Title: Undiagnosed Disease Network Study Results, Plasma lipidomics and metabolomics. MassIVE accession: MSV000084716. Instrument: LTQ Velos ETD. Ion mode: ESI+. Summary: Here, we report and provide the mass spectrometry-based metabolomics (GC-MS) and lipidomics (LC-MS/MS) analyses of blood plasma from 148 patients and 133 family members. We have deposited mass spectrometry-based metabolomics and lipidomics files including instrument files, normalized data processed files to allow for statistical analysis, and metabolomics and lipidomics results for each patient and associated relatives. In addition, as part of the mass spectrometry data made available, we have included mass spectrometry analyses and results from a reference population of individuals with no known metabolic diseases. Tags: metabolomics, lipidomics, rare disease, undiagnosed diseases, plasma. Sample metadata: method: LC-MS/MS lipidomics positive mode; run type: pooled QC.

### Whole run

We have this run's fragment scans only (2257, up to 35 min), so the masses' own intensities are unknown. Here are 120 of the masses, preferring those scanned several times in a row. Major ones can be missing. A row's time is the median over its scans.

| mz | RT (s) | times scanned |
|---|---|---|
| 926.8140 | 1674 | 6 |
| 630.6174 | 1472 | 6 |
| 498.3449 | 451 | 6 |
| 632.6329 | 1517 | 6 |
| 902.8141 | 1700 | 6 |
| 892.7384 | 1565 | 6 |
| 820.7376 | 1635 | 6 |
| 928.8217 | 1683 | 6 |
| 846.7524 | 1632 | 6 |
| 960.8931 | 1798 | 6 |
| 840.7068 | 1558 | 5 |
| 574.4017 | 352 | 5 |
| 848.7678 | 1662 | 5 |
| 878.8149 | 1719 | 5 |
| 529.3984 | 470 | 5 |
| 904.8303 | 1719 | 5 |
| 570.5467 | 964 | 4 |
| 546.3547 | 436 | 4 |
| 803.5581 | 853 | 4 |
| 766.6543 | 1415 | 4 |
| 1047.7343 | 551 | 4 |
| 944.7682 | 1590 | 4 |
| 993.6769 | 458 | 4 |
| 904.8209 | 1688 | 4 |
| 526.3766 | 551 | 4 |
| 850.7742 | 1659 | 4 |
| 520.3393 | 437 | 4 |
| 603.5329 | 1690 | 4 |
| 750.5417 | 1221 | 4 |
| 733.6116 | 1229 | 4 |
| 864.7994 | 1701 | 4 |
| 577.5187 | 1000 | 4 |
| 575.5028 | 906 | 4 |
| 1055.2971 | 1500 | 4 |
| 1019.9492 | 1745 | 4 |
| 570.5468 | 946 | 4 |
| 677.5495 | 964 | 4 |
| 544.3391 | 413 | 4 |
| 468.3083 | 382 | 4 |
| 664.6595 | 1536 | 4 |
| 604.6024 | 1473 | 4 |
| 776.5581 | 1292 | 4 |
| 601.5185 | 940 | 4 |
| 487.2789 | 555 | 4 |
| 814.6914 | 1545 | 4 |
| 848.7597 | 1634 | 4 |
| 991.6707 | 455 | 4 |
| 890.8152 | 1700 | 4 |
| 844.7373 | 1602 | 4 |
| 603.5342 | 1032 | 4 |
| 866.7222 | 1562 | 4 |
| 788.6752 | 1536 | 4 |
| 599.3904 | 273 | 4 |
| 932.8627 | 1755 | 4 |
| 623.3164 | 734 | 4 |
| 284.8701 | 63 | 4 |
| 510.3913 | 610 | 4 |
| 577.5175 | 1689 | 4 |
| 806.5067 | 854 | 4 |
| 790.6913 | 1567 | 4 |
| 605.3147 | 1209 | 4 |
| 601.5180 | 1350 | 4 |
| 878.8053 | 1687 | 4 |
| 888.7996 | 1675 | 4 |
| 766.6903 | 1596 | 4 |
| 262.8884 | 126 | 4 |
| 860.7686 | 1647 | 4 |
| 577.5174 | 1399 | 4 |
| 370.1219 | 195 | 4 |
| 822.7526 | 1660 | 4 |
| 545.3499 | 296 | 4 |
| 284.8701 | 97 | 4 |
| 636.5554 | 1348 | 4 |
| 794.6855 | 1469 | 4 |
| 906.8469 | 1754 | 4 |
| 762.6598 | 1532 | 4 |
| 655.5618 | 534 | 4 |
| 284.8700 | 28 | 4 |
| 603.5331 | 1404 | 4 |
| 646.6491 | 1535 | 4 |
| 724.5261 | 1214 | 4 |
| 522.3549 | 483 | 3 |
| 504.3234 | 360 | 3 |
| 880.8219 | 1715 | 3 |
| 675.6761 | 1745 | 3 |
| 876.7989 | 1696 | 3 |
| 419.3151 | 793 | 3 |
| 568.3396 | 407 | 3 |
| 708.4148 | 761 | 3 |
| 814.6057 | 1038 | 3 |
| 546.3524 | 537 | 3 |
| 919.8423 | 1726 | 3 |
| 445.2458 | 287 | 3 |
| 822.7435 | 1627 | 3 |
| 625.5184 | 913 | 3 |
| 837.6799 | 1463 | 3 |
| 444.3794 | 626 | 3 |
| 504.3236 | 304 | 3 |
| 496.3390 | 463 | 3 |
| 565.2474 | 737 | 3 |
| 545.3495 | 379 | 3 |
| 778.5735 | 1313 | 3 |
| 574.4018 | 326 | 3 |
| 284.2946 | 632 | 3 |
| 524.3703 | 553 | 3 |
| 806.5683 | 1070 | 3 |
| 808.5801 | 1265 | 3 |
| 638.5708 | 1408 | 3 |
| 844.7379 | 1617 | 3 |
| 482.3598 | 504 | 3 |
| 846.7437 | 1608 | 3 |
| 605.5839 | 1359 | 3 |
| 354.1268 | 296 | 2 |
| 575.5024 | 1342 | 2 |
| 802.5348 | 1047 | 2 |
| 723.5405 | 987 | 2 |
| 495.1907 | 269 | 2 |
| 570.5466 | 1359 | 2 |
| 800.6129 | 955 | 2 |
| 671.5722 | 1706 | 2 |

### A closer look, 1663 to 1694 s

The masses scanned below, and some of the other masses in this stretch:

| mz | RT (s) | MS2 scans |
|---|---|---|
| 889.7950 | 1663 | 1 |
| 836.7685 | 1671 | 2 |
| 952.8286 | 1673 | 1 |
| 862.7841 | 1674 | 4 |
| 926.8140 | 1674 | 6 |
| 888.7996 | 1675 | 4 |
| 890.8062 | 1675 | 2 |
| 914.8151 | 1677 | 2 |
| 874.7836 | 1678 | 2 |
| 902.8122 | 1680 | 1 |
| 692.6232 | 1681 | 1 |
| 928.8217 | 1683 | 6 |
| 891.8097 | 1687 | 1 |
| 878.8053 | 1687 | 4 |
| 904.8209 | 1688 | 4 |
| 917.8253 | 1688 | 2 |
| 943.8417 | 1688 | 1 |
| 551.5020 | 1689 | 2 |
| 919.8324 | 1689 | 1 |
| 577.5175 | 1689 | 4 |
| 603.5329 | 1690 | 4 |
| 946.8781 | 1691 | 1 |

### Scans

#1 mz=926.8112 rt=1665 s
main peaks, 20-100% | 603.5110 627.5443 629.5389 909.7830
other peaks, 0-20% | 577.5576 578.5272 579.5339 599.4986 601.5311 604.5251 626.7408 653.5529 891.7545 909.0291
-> Best ion formula, uncertain: C59H106NO6+. What was isolated is the M+2 isotope of that ion.

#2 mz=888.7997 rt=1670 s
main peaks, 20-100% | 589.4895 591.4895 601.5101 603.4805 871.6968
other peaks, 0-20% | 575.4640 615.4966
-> Best ion formula, uncertain: C56H106NO6+. Some main peaks are unassigned, so the spectrum may be mixed.

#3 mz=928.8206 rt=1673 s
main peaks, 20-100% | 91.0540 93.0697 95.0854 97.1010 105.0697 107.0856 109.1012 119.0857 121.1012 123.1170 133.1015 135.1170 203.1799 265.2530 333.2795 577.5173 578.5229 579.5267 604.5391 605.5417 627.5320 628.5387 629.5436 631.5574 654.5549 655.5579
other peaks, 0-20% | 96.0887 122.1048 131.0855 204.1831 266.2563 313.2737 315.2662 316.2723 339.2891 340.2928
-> Ion formula C59H108NO6+; adduct and structure open. What was isolated is the M+2 isotope of that ion.

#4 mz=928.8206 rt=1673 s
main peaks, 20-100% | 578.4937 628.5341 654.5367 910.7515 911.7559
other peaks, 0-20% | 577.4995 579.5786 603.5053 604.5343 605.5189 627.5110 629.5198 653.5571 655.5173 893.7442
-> Ion formula C59H108NO6+; adduct and structure open. What was isolated is the M+2 isotope of that ion.

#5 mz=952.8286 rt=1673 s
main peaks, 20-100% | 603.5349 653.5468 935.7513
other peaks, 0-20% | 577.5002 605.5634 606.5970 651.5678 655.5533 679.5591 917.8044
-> [M+NH4]+ of TG 58:6, C61H106O6 (rule-based lipid annotation).
Fragment ions:
m/z 577.5002 C40H65O2+
m/z 603.5349 C39H71O4+
m/z 605.5634 C43H73O+
m/z 606.5970 C43H76N+

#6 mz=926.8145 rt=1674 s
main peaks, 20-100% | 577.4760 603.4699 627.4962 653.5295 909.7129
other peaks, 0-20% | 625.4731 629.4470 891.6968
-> Ion formula C59H108NO6+; adduct and structure open. A better scan would help confirm this. Some main peaks are unassigned, so the spectrum may be mixed.

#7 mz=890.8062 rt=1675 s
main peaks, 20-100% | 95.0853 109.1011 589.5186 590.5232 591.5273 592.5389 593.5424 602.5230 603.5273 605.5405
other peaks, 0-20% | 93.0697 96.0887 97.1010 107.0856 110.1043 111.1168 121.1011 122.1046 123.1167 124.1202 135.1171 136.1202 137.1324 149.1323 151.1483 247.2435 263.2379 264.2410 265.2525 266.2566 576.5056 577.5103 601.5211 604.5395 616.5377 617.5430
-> Best ion formula, uncertain: C56H106NO6+. What was isolated is the M+2 isotope of that ion.

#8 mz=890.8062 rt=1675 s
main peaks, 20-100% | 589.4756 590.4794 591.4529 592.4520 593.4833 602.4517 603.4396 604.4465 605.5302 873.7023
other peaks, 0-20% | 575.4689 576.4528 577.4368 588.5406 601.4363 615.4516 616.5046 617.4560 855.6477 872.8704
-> Best ion formula, uncertain: C56H106NO6+. What was isolated is the M+2 isotope of that ion.

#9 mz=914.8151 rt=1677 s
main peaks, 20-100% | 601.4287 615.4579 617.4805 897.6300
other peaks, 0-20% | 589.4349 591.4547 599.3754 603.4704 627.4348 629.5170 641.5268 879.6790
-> Best ion formula, uncertain: C58H108NO6+. Some main peaks are unassigned, so the spectrum may be mixed.

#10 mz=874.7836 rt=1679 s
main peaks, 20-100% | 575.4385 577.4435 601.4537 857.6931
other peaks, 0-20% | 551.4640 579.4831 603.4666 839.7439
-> Ion formula C55H104NO6+; adduct and structure open. A better scan would help confirm this. Some main peaks are unassigned, so the spectrum may be mixed.

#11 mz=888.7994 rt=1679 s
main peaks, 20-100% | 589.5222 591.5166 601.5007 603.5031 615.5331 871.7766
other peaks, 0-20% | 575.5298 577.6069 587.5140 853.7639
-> Ion formula C56H106NO6+; adduct and structure open.

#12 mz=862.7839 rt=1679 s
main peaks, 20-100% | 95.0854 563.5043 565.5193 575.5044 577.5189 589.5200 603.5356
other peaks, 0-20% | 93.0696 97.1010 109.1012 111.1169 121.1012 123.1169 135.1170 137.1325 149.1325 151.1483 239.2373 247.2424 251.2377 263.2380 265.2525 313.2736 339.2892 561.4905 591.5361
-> triacylglycerol; TG 51:2; C54H100O6; [M+NH4]+.
Fragment ions:
m/z 93.0696 C7H9+
m/z 95.0854 C7H11+
m/z 97.1010 C7H13+
m/z 109.1012 C8H13+
m/z 111.1169 C8H15+
m/z 121.1012 C9H13+
m/z 123.1169 C9H15+
m/z 135.1170 C10H15+
m/z 137.1325 C10H17+
m/z 149.1325 C11H17+
m/z 151.1483 C11H19+
m/z 239.2373 C16H31O+
m/z 247.2424 C18H31+
m/z 251.2377 C17H31O+
m/z 263.2380 C18H31O+
m/z 265.2525 C18H33O+
m/z 313.2736 C19H37O3+
m/z 339.2892 C21H39O3+
m/z 563.5043 C36H67O4+
m/z 565.5193 C36H69O4+
m/z 575.5044 C37H67O4+
m/z 577.5189 C37H69O4+
m/z 589.5200 C38H69O4+
m/z 591.5361 C38H71O4+
m/z 603.5356 C39H71O4+

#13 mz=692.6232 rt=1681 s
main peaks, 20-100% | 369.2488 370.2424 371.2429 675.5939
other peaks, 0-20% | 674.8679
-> Best ion formula, uncertain: C47H80NO2+. What was isolated is the M+2 isotope of that ion.

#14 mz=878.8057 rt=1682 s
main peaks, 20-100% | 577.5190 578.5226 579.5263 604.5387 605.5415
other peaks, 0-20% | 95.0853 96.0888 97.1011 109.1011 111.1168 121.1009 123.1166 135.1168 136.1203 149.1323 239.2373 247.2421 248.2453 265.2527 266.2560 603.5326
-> Best ion formula, uncertain: C55H106NO6+. What was isolated is the M+2 isotope of that ion.

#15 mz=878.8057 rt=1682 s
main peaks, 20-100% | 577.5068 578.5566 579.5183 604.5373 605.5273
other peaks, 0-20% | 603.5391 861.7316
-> Ion formula C55H106NO6+; adduct and structure open. What was isolated is the M+2 isotope of that ion.

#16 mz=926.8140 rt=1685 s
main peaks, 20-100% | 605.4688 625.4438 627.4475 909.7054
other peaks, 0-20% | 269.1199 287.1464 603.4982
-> Best ion formula, uncertain: C59H108NO6+. A better scan would help confirm this.

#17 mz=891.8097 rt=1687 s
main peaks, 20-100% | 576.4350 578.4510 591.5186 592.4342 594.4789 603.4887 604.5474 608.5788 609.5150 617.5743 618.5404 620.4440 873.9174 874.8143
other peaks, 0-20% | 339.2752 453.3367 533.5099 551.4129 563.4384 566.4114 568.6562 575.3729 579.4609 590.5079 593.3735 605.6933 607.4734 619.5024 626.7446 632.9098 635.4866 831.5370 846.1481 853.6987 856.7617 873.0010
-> Best ion formula, uncertain: C55H107N2O6+. This ion alone may not settle the call.

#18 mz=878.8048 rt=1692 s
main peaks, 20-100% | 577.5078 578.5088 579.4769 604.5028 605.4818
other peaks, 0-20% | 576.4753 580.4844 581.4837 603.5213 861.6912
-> Best ion formula, uncertain: C55H106NO6+. What was isolated is the M+2 isotope of that ion.

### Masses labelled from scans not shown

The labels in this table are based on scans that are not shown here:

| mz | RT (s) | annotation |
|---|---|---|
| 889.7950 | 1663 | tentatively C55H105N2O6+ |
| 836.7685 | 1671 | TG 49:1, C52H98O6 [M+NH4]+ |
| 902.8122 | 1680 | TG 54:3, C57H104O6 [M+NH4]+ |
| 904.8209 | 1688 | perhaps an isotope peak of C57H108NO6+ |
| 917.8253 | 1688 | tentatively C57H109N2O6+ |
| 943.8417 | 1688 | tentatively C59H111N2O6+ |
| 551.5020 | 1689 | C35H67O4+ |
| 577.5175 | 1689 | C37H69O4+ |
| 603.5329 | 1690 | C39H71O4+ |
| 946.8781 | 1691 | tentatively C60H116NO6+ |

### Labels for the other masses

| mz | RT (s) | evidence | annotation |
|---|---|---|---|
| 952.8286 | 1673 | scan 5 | TG 58:6, C61H106O6 [M+NH4]+ |
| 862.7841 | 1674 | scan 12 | TG 51:2, C54H100O6 [M+NH4]+ |
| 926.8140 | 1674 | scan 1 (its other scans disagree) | perhaps an isotope peak of C59H106NO6+ |
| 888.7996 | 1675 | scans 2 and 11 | tentatively C56H106NO6+ (the spectrum may be mixed) |
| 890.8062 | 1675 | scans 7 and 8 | perhaps an isotope peak of C56H106NO6+ |
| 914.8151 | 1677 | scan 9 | tentatively C58H108NO6+ (the spectrum may be mixed) |
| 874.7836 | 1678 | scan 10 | probably C55H104NO6+ (the spectrum may be mixed) |
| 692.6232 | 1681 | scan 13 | perhaps an isotope peak of C47H80NO2+ |
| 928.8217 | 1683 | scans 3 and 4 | perhaps an isotope peak of C59H108NO6+ |
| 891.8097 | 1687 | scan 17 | tentatively C55H107N2O6+ |
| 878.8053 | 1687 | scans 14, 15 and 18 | perhaps an isotope peak of C55H106NO6+ |
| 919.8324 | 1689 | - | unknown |